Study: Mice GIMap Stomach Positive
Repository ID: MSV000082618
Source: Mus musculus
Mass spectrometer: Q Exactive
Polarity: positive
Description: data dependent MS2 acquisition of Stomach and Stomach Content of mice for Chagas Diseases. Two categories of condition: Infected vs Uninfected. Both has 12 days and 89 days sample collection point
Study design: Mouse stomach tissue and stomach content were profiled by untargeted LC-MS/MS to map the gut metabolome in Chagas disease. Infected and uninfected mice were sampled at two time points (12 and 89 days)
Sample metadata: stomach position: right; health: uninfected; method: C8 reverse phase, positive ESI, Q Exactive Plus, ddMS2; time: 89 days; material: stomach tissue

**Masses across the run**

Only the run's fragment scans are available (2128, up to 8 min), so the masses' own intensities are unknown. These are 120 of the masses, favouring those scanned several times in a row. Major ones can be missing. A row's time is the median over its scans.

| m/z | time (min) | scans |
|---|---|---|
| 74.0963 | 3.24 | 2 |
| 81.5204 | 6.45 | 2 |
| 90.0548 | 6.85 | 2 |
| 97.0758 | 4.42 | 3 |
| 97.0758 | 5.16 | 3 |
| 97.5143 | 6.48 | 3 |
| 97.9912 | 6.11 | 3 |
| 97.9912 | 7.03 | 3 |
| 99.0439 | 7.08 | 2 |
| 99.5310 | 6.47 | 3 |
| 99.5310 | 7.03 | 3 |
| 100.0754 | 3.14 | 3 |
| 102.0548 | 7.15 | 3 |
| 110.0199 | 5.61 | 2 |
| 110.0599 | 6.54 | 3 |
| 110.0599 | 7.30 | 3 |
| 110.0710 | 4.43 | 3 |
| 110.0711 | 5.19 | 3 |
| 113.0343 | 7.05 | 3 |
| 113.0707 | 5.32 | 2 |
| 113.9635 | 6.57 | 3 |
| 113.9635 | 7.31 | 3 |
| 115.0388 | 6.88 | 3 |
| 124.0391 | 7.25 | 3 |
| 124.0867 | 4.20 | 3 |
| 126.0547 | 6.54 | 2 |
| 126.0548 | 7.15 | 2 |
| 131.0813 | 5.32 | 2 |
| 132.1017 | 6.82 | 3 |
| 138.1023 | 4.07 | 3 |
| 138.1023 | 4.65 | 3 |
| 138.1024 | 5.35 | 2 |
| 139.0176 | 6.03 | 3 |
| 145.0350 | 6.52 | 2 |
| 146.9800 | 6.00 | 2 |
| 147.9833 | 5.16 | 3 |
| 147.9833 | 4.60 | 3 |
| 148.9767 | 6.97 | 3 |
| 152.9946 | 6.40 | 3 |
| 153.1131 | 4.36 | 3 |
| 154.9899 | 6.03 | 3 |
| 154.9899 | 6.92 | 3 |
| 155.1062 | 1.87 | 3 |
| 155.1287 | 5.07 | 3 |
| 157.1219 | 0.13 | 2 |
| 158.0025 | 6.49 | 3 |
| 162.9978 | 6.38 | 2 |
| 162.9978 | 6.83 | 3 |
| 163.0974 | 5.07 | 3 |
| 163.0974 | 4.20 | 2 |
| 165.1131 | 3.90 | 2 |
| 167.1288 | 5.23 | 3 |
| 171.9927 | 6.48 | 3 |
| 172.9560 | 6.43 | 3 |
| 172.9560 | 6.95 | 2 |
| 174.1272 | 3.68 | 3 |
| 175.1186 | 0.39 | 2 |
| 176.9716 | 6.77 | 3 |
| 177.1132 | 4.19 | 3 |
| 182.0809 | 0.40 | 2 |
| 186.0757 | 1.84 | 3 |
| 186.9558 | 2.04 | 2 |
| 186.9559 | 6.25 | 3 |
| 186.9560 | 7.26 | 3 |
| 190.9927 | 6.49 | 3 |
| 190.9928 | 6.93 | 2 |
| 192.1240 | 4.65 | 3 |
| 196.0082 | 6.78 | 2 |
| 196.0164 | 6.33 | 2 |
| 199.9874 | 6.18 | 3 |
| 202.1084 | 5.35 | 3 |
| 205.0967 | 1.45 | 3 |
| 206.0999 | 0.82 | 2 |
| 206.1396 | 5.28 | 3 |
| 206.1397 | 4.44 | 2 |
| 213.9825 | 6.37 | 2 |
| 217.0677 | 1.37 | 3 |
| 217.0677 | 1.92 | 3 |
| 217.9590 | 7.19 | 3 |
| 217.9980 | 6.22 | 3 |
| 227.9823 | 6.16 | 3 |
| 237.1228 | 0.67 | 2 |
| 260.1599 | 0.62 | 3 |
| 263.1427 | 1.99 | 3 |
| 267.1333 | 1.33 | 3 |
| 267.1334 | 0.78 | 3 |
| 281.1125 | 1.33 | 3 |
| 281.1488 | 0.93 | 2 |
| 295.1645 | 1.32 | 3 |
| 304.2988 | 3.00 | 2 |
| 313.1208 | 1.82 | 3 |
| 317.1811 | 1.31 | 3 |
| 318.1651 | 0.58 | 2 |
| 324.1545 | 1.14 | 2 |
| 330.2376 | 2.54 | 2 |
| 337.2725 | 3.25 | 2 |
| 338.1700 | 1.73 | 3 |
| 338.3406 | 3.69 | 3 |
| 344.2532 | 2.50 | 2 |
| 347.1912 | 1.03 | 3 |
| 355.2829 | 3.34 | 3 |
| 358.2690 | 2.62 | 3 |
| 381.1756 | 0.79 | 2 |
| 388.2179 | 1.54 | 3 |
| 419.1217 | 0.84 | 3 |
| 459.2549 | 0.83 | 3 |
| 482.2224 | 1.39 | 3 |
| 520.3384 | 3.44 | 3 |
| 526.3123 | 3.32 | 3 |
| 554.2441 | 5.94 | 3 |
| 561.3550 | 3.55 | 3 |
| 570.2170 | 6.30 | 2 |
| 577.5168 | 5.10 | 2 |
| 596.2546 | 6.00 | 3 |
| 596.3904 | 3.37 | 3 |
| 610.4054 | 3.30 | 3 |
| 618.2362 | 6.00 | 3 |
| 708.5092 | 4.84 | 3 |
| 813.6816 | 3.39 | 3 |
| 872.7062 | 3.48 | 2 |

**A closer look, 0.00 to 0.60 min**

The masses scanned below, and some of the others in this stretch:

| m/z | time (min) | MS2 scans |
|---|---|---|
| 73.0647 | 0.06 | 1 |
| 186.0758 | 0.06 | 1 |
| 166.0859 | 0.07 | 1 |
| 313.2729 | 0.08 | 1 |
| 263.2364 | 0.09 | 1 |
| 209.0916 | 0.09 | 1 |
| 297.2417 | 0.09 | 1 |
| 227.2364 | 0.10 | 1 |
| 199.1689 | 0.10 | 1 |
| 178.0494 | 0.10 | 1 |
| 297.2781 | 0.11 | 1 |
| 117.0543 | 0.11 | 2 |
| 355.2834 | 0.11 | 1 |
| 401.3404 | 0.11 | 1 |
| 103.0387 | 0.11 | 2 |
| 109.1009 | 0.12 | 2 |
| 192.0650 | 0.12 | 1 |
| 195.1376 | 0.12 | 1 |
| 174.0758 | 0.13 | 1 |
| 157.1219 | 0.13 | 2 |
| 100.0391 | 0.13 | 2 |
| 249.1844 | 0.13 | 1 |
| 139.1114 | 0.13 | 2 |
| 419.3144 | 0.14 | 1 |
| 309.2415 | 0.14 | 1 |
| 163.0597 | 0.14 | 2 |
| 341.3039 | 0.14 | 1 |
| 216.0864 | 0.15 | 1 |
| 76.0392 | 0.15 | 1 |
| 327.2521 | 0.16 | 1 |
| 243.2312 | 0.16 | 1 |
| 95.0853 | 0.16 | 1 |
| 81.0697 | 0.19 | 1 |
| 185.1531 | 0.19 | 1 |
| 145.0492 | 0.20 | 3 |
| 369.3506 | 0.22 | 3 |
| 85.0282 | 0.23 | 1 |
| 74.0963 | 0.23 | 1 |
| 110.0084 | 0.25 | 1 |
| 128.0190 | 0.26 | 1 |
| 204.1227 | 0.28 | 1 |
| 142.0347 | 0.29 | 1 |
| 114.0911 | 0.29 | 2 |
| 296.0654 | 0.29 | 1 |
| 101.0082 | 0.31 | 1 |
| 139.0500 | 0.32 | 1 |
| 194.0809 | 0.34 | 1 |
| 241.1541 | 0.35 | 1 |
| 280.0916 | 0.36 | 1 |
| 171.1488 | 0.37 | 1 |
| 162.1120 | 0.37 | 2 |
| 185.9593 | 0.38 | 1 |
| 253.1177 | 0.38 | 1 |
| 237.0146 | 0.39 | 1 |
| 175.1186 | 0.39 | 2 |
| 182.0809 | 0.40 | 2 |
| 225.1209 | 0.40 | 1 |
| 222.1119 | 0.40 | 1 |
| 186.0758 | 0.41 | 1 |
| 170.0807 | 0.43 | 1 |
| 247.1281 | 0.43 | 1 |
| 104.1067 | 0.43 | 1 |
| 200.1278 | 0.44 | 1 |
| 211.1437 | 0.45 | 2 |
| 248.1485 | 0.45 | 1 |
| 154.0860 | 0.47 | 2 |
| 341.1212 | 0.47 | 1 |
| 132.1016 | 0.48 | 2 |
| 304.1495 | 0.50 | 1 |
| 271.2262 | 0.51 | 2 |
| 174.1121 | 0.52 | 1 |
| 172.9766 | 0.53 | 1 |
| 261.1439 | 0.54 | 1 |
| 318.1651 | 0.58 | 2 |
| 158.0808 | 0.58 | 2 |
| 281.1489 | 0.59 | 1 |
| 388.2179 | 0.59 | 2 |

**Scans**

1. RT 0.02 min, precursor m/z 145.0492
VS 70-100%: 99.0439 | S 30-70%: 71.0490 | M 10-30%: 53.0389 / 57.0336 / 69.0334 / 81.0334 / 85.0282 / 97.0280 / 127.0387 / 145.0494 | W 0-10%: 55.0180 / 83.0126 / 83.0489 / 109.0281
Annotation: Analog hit: Monomethyl glutaric acid | COC(=O)CCCC(=O)O | [M+H-H2O]+ | delta +15.9949 | +O. Ion formula C6H9O4+. Suggests an extra oxygen (hydroxylated or oxidized form). The link is tentative.
Peaks:
- 53.0389 = C4H5+
- 55.0180 = C3H3O+
- 57.0336 = C3H5O+
- 69.0334 = C4H5O+
- 71.0490 = C4H7O+
- 81.0334 = C5H5O+
- 83.0489 = C5H7O+
- 85.0282 = C4H5O2+
- 97.0280 = C5H5O2+
- 99.0439 = C5H7O2+
- 127.0387 = C6H7O3+
- 145.0494 = precursor

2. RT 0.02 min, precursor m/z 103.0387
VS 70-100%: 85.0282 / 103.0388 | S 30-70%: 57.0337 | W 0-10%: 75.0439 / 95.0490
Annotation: C4H7O3+; most likely C4H6O3 as [M+H]+. No structure assigned. (p = 0.98).
Peaks:
- 57.0337 = C3H5O+
- 75.0439 = C3H7O2+
- 85.0282 = C4H5O2+
- 103.0388 = precursor
Structure candidates for C4H6O3 [M+H]+, most likely first:
- 2-Oxobutyric acid, CCC(=O)C(=O)O 12%
- 3-hydroxy-2-methoxyprop-2-enal, COC(C=O)=CO 10%
- Methyl pyruvate, COC(=O)C(C)=O 5%
- Acetoacetic acid, CC(=O)CC(=O)O 4%
- not listed 69%

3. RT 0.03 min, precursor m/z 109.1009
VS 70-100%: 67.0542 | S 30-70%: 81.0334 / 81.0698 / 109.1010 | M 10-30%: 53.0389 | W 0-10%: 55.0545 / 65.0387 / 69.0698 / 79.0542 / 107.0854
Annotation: The ion is C8H13+. (p = 1.00).
Peaks:
- 53.0389 = C4H5+
- 55.0545 = C4H7+
- 65.0387 = C5H5+
- 67.0542 = C5H7+
- 69.0698 = C5H9+
- 79.0542 = C6H7+
- 81.0698 = C6H9+
- 109.1010 = precursor

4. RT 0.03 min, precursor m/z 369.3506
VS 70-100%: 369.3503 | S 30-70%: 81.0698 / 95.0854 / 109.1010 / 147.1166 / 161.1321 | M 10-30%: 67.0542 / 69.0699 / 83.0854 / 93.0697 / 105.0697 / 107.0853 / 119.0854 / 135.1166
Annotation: The ion is C27H45+. (p = 1.00). Class: Steroids and steroid derivatives.
Peaks:
- 67.0542 = C5H7+
- 69.0699 = C5H9+
- 81.0698 = C6H9+
- 83.0854 = C6H11+
- 93.0697 = C7H9+
- 95.0854 = C7H11+
- 105.0697 = C8H9+
- 107.0853 = C8H11+
- 109.1010 = C8H13+
- 119.0854 = C9H11+
- 135.1166 = C10H15+
- 147.1166 = C11H15+
- 161.1321 = C12H17+
- 369.3503 = precursor

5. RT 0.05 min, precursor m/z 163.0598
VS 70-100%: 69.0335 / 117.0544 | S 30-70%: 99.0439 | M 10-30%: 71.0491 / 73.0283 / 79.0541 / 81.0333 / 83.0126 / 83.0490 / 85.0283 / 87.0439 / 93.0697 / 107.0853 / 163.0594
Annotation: The ion is C6H11O5+. (p = 1.00).
Peaks:
- 69.0335 = C4H5O+
- 71.0491 = C4H7O+
- 73.0283 = C3H5O2+
- 81.0333 = C5H5O+
- 83.0126 = C4H3O2+
- 83.0490 = C5H7O+
- 85.0283 = C4H5O2+
- 87.0439 = C4H7O2+
- 99.0439 = C5H7O2+
- 117.0544 = C5H9O3+
- 163.0594 = precursor

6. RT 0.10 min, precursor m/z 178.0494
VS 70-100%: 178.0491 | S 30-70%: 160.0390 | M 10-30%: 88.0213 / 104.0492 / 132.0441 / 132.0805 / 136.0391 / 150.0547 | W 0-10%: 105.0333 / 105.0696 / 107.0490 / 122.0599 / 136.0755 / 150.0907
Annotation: The ion is C9H8NO3+. (p = 0.99).
Peaks:
- 104.0492 = C7H6N+
- 105.0333 = C7H5O+
- 107.0490 = C7H7O+
- 122.0599 = C7H8NO+
- 132.0441 = C8H6NO+
- 136.0391 = C7H6NO2+
- 150.0547 = C8H8NO2+
- 160.0390 = C9H6NO2+
- 178.0491 = precursor

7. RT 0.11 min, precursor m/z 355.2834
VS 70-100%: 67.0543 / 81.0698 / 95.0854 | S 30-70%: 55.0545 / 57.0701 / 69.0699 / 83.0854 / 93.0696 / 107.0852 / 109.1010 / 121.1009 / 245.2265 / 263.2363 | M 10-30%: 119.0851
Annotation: C21H39O4+; most likely C21H38O4 as [M+H]+. No structure assigned. (p = 0.94). Class: Fatty Acyls.
Peaks:
- 55.0545 = C4H7+
- 57.0701 = C4H9+
- 67.0543 = C5H7+
- 69.0699 = C5H9+
- 81.0698 = C6H9+
- 83.0854 = C6H11+
- 93.0696 = C7H9+
- 95.0854 = C7H11+
- 107.0852 = C8H11+
- 109.1010 = C8H13+
- 119.0851 = C9H11+
- 121.1009 = C9H13+
- 245.2265 = C18H29+
- 263.2363 = C18H31O+

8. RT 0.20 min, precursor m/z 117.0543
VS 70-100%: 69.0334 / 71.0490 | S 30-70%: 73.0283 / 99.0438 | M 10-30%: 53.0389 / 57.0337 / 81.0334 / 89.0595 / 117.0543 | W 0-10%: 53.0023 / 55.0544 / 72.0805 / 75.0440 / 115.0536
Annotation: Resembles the [M+H-H2O]+ spectrum of Monomethyl glutaric acid (COC(=O)CCCC(=O)O, m/z 129.0546); the precursor differs by -C. That gives C5H9O3+. The formula is firmer than the structure.
Peaks:
- 53.0389 = C4H5+
- 55.0544 = C4H7+
- 57.0337 = C3H5O+
- 69.0334 = C4H5O+
- 71.0490 = C4H7O+
- 73.0283 = C3H5O2+
- 81.0334 = C5H5O+
- 99.0438 = C5H7O2+
- 117.0543 = precursor

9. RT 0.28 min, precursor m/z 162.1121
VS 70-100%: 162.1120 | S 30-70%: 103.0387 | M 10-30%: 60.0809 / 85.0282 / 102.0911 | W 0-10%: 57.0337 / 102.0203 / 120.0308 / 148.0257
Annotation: The ion is C7H16NO3+. (p = 1.00).
Peaks:
- 57.0337 = C3H5O+
- 60.0809 = C3H10N+
- 85.0282 = C4H5O2+
- 102.0911 = C5H12NO+
- 103.0387 = C4H7O3+
- 162.1120 = precursor

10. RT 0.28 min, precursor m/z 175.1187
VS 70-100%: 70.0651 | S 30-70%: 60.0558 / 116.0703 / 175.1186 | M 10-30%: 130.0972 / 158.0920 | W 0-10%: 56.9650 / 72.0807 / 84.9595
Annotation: [M+H]+, C6H14N4O2, C(CNC(=N)N)CC(N)C(=O)O, Arginine [level 2]. (Organic acids and derivatives > Carboxylic acids and derivatives).
Peaks:
- 70.0651 = C4H8N+
- 72.0807 = C4H10N+
- 116.0703 = C5H10NO2+ from *CCCC(N)C(=O)O
- 130.0972 = C5H12N3O+
- 158.0920 = C6H12N3O2+
- 175.1186 = precursor

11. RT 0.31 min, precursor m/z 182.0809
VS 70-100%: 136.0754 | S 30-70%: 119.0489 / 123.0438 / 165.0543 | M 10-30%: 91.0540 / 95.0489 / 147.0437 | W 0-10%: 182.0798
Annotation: The ion is C9H12NO3+. (p = 1.00).
Peaks:
- 91.0540 = C7H7+
- 95.0489 = C6H7O+
- 119.0489 = C8H7O+
- 123.0438 = C7H7O2+
- 136.0754 = C8H10NO+
- 147.0437 = C9H7O2+
- 165.0543 = C9H9O3+
- 182.0798 = precursor

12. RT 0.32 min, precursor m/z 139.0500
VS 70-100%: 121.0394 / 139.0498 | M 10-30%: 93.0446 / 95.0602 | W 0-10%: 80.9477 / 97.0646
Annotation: Putatively Urocanic acid (C6H6N2O2, [M+H]+): O=C(O)C=Cc1cnc[nH]1. Compound class: Organoheterocyclic compounds > Azoles.
Peaks:
- 93.0446 = C5H5N2+
- 95.0602 = C5H7N2+
- 121.0394 = C6H5N2O+
- 139.0498 = precursor

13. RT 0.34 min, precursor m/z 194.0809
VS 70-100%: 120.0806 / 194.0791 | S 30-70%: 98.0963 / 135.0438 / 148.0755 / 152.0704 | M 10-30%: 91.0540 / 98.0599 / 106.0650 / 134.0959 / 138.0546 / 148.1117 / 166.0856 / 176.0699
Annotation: The ion is C10H12NO3+. (p = 0.99).
Peaks:
- 91.0540 = C7H7+
- 98.0599 = C5H8NO+
- 106.0650 = C7H8N+
- 120.0806 = C8H10N+
- 135.0438 = C8H7O2+
- 138.0546 = C7H8NO2+
- 148.0755 = C9H10NO+
- 152.0704 = C8H10NO2+
- 166.0856 = C9H12NO2+
- 176.0699 = C10H10NO2+
- 194.0791 = precursor
Structure candidates for C10H11NO3 [M+H]+, most likely first:
- N-Formyl-phenylalanine, O=CNC(Cc1ccccc1)C(=O)O 27%
- not listed 73%

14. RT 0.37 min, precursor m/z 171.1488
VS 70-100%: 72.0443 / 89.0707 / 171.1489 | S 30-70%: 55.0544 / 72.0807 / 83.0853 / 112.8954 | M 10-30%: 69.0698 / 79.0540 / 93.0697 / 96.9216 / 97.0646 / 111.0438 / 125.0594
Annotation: C9H19N2O+; most likely C9H18N2O as [M+H]+. No structure assigned. (p = 0.84).
Peaks:
- 55.0544 = C4H7+
- 69.0698 = C5H9+
- 72.0443 = C3H6NO+
- 72.0807 = C4H10N+
- 79.0540 = C6H7+
- 83.0853 = C6H11+
- 89.0707 = C3H9N2O+
- 93.0697 = C7H9+
- 97.0646 = C6H9O+
- 171.1489 = precursor
Structure candidates for C9H18N2O [M+H]+, most likely first:
- 3-Cyclohexyl-1,1-dimethylurea, CN(C)C(=O)NC1CCCCC1 26%
- [(E)-hex-2-enyl] N,N-dimethylcarbamimidate, CCCC=CCOC(=N)N(C)C 6%
- not listed 68%

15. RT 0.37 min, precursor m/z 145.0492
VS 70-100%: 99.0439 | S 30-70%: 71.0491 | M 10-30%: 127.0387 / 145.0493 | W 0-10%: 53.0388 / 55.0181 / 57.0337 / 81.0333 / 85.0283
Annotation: The ion is C6H9O4+. (p = 1.00).
Peaks:
- 53.0388 = C4H5+
- 55.0181 = C3H3O+
- 57.0337 = C3H5O+
- 71.0491 = C4H7O+
- 81.0333 = C5H5O+
- 85.0283 = C4H5O2+
- 99.0439 = C5H7O2+
- 127.0387 = C6H7O3+
- 145.0493 = precursor

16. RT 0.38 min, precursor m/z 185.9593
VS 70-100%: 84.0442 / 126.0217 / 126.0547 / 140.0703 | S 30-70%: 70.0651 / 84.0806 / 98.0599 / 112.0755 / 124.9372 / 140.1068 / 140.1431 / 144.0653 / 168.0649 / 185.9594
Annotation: Formula: undetermined. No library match.

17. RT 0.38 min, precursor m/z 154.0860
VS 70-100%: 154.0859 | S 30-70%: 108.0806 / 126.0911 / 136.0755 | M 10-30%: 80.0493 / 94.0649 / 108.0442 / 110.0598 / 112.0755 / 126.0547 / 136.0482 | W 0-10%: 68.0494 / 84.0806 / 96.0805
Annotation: The ion is C8H12NO2+. (p = 1.00).
Peaks:
- 68.0494 = C4H6N+
- 80.0493 = C5H6N+
- 84.0806 = C5H10N+
- 94.0649 = C6H8N+
- 96.0805 = C6H10N+
- 108.0442 = C6H6NO+
- 108.0806 = C7H10N+
- 110.0598 = C6H8NO+
- 112.0755 = C6H10NO+
- 126.0547 = C6H8NO2+
- 126.0911 = C7H12NO+
- 136.0755 = C8H10NO+
- 154.0859 = precursor

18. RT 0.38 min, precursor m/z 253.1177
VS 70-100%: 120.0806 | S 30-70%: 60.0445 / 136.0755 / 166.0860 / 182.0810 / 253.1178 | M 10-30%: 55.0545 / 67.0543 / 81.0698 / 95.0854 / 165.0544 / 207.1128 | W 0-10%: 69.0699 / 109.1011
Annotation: Likely Ser-phe, NC(CO)C(=O)NC(Cc1ccccc1)C(=O)O or a close isomer (C12H16N2O4, [M+H]+). (p = 0.78).
Peaks:
- 55.0545 = C4H7+
- 60.0445 = C2H6NO+
- 67.0543 = C5H7+
- 69.0699 = C5H9+
- 81.0698 = C6H9+
- 95.0854 = C7H11+
- 109.1011 = C8H13+
- 120.0806 = C8H10N+
- 136.0755 = C8H10NO+
- 165.0544 = C9H9O3+
- 166.0860 = C9H12NO2+
- 182.0810 = C9H12NO3+
- 207.1128 = C11H15N2O2+
- 253.1178 = precursor

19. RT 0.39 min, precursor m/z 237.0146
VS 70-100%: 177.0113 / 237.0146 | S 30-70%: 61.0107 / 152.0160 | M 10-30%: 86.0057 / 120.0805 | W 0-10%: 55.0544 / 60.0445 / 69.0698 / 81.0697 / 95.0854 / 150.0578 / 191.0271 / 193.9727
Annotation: [M+H]+ of C10H8N2OS2; best candidate, uncertain: 2-(4,5-dihydro-1,3-thiazol-2-yl)-1,3-benzothiazol-6-ol, Oc1ccc2nc(C3=NCCS3)sc2c1. (p = 0.51). Class: Benzothiazoles.
Peaks:
- 61.0107 = C2H5S+
- 86.0057 = C3H4NS+
- 152.0160 = C7H6NOS+
- 177.0113 = C8H5N2OS+
- 191.0271 = C9H7N2OS+
- 237.0146 = precursor
Structure candidates for C10H8N2OS2 [M+H]+, most likely first:
- 2-(4,5-dihydro-1,3-thiazol-2-yl)-1,3-benzothiazol-6-ol, Oc1ccc2nc(C3=NCCS3)sc2c1 51%
- 2-(4,5-dihydro-1,3-thiazol-2-yl)-1,2-benzothiazol-3-one, O=c1c2ccccc2sn1C1=NCCS1 4%
- 2-(4,5-dihydro-1,3-thiazol-2-yl)-1,3-benzothiazol-4-ol, Oc1cccc2sc(C3=NCCS3)nc12 4%
- not listed 41%

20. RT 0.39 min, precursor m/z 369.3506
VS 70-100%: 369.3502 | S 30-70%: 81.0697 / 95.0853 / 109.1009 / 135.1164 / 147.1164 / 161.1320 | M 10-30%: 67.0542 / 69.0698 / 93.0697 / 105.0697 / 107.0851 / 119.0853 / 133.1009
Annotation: The ion is C27H45+. (p = 1.00). Class: Steroids and steroid derivatives.
Peaks:
- 67.0542 = C5H7+
- 69.0698 = C5H9+
- 81.0697 = C6H9+
- 93.0697 = C7H9+
- 95.0853 = C7H11+
- 105.0697 = C8H9+
- 107.0851 = C8H11+
- 109.1009 = C8H13+
- 119.0853 = C9H11+
- 133.1009 = C10H13+
- 135.1164 = C10H15+
- 147.1164 = C11H15+
- 161.1320 = C12H17+
- 369.3502 = precursor

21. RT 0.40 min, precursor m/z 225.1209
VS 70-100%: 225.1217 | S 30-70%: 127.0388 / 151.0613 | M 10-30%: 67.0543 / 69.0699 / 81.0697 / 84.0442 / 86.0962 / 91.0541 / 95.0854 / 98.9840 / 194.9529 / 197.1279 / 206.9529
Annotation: C9H18N2NaO3+; most likely C9H18N2O3 as [M+Na]+. No structure assigned. This scan alone may not settle the call. (p = 0.76).
Peaks:
- 67.0543 = C5H7+
- 69.0699 = C5H9+
- 81.0697 = C6H9+
- 84.0442 = C4H6NO+
- 86.0962 = C5H12N+
- 91.0541 = C7H7+
- 95.0854 = C7H11+
- 127.0388 = C6H7O3+
- 225.1217 = precursor

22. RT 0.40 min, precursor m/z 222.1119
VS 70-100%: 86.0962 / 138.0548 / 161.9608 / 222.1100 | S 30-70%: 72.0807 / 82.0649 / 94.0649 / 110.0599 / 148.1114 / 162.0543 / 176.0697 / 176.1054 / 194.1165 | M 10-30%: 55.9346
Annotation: Neutral losses: CO to 194.1165, CH2O2 to 176.1054, C2H6O to 176.0697, C2H2O3 to 148.1114. Low-mass fragments fit 148.1114 C10H14N+, 138.0548 C7H8NO2+, 110.0599 C6H8NO+, 94.0649 C6H8N+, 86.0962 C5H12N+, 82.0649 C5H8N+, 72.0807 C4H10N+. Often a marker: 86.0962 (leucine or isoleucine immonium); isomers are possible. Formula: undetermined. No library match.

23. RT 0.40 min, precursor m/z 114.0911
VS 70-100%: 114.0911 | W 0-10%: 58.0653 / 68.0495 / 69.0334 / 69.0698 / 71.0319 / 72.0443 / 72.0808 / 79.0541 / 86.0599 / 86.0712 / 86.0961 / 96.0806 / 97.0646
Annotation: The ion is C6H12NO+. Possibly formed in the source. (p = 1.00).
Peaks:
- 58.0653 = C3H8N+
- 68.0495 = C4H6N+
- 69.0334 = C4H5O+
- 69.0698 = C5H9+
- 72.0443 = C3H6NO+
- 72.0808 = C4H10N+
- 79.0541 = C6H7+
- 86.0599 = C4H8NO+
- 86.0961 = C5H12N+
- 96.0806 = C6H10N+
- 97.0646 = C6H9O+
- 114.0911 = precursor

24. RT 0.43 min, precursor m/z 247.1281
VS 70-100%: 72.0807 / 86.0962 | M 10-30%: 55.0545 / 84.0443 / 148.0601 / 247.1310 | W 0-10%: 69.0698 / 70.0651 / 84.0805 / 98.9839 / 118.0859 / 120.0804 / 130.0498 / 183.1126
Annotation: Likely Val-Glu, CC(C)C(N)C(=O)NC(CCC(=O)O)C(=O)O or a close isomer (C10H18N2O5, [M+H]+). (p = 0.71). Class: Carboxylic acids and derivatives.
Peaks:
- 55.0545 = C4H7+
- 69.0698 = C5H9+
- 70.0651 = C4H8N+
- 72.0807 = C4H10N+
- 84.0443 = C4H6NO+
- 84.0805 = C5H10N+
- 86.0962 = C5H12N+
- 118.0859 = C5H12NO2+
- 120.0804 = C8H10N+
- 130.0498 = C5H8NO3+
- 148.0601 = C5H10NO4+
- 183.1126 = C9H15N2O2+
- 247.1310 = precursor

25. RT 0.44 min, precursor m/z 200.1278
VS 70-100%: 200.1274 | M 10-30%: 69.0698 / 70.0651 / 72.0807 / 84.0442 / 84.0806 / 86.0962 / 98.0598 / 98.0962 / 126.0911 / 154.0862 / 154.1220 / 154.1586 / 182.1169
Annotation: The ion is C10H18NO3+. (p = 0.99).
Peaks:
- 69.0698 = C5H9+
- 70.0651 = C4H8N+
- 72.0807 = C4H10N+
- 84.0442 = C4H6NO+
- 84.0806 = C5H10N+
- 86.0962 = C5H12N+
- 98.0598 = C5H8NO+
- 98.0962 = C6H12N+
- 126.0911 = C7H12NO+
- 154.0862 = C8H12NO2+
- 154.1220 = C9H16NO+
- 182.1169 = C10H16NO2+
- 200.1274 = precursor

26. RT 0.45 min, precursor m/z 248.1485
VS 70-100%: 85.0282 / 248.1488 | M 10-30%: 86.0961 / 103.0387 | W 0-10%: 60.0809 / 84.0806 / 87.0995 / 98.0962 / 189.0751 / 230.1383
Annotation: CAR 4:0;O, C11H21NO5, [M+H]+; acylcarnitine by its class-specific fragments.
Peaks:
- 60.0809 = C3H10N+
- 84.0806 = C5H10N+
- 85.0282 = C4H5O2+
- 86.0961 = C5H12N+
- 98.0962 = C6H12N+
- 103.0387 = C4H7O3+
- 189.0751 = C8H13O5+
- 230.1383 = C11H20NO4+
- 248.1488 = precursor

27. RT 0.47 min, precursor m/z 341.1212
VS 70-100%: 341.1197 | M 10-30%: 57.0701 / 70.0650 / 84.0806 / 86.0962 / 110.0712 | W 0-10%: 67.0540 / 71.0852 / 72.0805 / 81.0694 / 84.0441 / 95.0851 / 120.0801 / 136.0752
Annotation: Low-mass fragments fit 136.0752 C8H10NO+, 120.0801 C8H10N+, 110.0712 C5H8N3+, 95.0851 C7H11+, 86.0962 C5H12N+, 84.0806 C5H10N+, 84.0441 C4H6NO+, 81.0694 C6H9+, 72.0805 C4H10N+, 71.0852 C5H11+, 70.0650 C4H8N+, 67.0540 C5H7+, 57.0701 C4H9+. Often a marker: 136.0752 (tyrosine immonium), 120.0801 (phenylalanine immonium), 110.0712 (histidine immonium); isomers are possible. Formula: undetermined. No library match.

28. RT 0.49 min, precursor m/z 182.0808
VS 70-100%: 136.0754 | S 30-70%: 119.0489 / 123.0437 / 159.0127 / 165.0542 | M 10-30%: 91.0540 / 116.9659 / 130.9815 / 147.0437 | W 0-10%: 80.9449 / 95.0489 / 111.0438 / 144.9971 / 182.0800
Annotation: Likely Tyrosine, NC(Cc1ccc(O)cc1)C(=O)O (C9H11NO3, [M+H]+). (p = 0.87). Class: Carboxylic acids and derivatives.
Peaks:
- 91.0540 = C7H7+ benzyl/tropylium
- 95.0489 = C6H7O+ from *c1ccc(O)cc1
- 111.0438 = C6H7O2+
- 119.0489 = C8H7O+
- 123.0437 = C7H7O2+
- 136.0754 = C8H10NO+ tyrosine immonium
- 147.0437 = C9H7O2+
- 165.0542 = C9H9O3+
- 182.0800 = precursor
Structure candidates for C9H11NO3 [M+H]+, most likely first:
- Tyrosine, NC(Cc1ccc(O)cc1)C(=O)O 87%
- not listed 13%

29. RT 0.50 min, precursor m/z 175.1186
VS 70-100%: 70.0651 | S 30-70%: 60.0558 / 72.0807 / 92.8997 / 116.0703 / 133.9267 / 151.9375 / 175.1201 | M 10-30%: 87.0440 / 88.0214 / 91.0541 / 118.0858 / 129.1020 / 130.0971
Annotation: Neutral losses: CH3NO to 130.0971. Low-mass fragments fit 130.0971 C5H12N3O+, 129.1020 C6H13N2O+, 118.0858 C5H12NO2+, 116.0703 C5H10NO2+, 72.0807 C4H10N+, 70.0651 C4H8N+. Often a marker: 70.0651 (proline immonium); isomers are possible. Formula: undetermined. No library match.

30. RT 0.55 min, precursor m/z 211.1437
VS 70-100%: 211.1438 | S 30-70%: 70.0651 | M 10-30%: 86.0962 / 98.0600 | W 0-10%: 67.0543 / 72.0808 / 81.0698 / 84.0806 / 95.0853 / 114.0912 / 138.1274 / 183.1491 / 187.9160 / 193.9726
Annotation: The ion is C11H19N2O2+. (p = 1.00). Class: Carboxylic acids and derivatives.
Peaks:
- 67.0543 = C5H7+
- 70.0651 = C4H8N+
- 72.0808 = C4H10N+
- 81.0698 = C6H9+
- 84.0806 = C5H10N+
- 86.0962 = C5H12N+
- 95.0853 = C7H11+
- 98.0600 = C5H8NO+
- 114.0912 = C6H12NO+
- 138.1274 = C9H16N+
- 183.1491 = C10H19N2O+
- 211.1438 = precursor

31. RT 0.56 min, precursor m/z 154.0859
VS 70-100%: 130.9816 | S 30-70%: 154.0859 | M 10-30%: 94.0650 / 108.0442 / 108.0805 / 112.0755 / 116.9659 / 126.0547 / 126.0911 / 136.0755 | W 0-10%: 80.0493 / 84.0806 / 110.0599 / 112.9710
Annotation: The ion is C8H12NO2+. (p = 0.99).
Peaks:
- 80.0493 = C5H6N+
- 84.0806 = C5H10N+
- 94.0650 = C6H8N+
- 108.0442 = C6H6NO+
- 108.0805 = C7H10N+
- 110.0599 = C6H8NO+
- 112.0755 = C6H10NO+
- 126.0547 = C6H8NO2+
- 126.0911 = C7H12NO+
- 136.0755 = C8H10NO+
- 154.0859 = precursor
Structure candidates for C8H13NO3 [M+H-H2O]+, most likely first:
- 4-oxo-4-pyrrolidin-2-ylbutanoic acid, O=C(O)CCC(=O)C1CCCN1 10%
- not listed 90%

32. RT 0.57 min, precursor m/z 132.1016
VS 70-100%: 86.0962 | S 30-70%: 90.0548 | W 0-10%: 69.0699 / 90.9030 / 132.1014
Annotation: The ion is C6H14NO2+. (p = 1.00). Class: Carboxylic acids and derivatives. Possibly formed in the source.
Peaks:
- 69.0699 = C5H9+
- 86.0962 = C5H12N+
- 90.0548 = C3H8NO2+
- 132.1014 = precursor

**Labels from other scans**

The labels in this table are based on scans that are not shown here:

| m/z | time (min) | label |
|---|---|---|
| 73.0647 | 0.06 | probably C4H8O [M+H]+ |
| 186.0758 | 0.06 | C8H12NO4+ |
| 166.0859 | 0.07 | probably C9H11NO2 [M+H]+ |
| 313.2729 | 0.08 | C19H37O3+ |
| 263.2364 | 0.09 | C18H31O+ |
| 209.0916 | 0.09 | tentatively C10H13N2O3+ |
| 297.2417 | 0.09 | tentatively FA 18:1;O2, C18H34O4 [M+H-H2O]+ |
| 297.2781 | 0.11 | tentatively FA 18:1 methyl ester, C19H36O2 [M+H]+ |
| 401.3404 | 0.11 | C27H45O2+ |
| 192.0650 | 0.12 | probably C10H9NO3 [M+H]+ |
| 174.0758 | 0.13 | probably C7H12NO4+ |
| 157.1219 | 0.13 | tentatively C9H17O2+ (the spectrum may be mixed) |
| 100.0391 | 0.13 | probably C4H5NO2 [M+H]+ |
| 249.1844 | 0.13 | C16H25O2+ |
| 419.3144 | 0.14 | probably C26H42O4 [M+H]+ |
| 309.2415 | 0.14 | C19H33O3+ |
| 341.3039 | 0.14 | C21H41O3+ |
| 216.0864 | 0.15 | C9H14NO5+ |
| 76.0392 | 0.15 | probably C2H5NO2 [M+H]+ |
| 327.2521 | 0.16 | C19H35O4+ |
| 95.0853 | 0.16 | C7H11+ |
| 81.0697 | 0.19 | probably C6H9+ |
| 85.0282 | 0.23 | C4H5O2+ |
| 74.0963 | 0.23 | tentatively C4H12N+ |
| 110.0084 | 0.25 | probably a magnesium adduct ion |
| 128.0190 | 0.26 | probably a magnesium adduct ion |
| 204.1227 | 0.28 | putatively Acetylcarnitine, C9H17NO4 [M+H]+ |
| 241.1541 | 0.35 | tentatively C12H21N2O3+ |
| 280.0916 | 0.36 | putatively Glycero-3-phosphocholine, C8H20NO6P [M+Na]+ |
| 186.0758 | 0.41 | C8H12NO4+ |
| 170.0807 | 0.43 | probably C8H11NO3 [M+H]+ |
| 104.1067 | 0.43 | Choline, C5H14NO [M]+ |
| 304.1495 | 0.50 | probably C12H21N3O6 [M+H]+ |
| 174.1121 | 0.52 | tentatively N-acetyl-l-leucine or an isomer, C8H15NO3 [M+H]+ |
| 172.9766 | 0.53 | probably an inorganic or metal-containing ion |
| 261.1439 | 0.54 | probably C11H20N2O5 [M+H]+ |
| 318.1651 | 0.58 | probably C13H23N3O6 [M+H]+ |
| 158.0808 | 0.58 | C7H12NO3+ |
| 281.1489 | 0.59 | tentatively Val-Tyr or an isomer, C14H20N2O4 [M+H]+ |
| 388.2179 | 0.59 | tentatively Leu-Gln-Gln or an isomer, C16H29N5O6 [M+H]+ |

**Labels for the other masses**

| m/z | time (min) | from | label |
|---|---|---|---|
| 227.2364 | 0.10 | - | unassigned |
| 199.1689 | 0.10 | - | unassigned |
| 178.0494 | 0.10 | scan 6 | C9H8NO3+ |
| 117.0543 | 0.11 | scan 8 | C5H9O3+ |
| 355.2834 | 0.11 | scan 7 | probably C21H38O4 [M+H]+ |
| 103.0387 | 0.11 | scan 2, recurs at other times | probably C4H6O3 [M+H]+ (perhaps background, or a peak's tail) |
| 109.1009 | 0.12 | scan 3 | C8H13+ |
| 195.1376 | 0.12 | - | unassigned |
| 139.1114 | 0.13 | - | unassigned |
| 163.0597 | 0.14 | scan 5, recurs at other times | C6H11O5+ (perhaps background, or a peak's tail) |
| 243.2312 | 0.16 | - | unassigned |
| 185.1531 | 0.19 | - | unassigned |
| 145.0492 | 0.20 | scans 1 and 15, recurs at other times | C6H9O4+ (perhaps background, or a peak's tail) |
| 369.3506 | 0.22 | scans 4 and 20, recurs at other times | C27H45+ (perhaps background, or a peak's tail) |
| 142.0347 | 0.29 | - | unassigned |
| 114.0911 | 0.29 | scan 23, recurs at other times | C6H12NO+ (perhaps background, or a peak's tail) |
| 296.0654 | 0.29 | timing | probably [M+K]+ of the molecule that gives 280.0916 (putatively Glycero-3-phosphocholine) |
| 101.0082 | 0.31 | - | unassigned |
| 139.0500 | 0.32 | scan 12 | putatively Urocanic acid, C6H6N2O2 [M+H]+ |
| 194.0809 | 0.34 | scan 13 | C10H12NO3+ |
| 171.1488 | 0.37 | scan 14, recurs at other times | probably C9H18N2O [M+H]+ (perhaps background, or a peak's tail) |
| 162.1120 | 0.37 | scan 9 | C7H16NO3+ |
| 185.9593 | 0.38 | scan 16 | unassigned |
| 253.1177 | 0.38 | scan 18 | likely Ser-phe or an isomer, C12H16N2O4 [M+H]+ |
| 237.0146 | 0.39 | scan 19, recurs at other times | tentatively 2-(4,5-dihydro-1,3-thiazol-2-yl)-1,3-benzothiazol-6-ol, C10H8N2OS2 [M+H]+ (perhaps background, or a peak's tail) |
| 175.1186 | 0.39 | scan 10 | putatively Arginine, C6H14N4O2 [M+H]+ |
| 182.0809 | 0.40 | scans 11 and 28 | likely Tyrosine, C9H11NO3 [M+H]+ |
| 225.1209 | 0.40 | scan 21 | probably C9H18N2O3 [M+Na]+ |
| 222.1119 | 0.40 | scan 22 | unassigned |
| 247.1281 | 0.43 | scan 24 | likely Val-Glu or an isomer, C10H18N2O5 [M+H]+ |
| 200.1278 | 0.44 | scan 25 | C10H18NO3+ |
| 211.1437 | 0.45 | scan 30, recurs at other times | C11H19N2O2+ (perhaps background, or a peak's tail) |
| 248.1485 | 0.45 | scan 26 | CAR 4:0;O, C11H21NO5 [M+H]+ |
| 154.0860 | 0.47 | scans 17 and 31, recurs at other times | C8H12NO2+ (perhaps background, or a peak's tail) |
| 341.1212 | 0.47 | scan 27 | unassigned |
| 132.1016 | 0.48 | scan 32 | C6H14NO2+ |
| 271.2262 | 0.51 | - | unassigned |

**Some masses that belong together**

- At 0.36 min, 2 masses probably come from one molecule, putatively Glycero-3-phosphocholine (C8H20NO6P): 280.0916 [M+Na]+ and 296.0654 [M+K]+.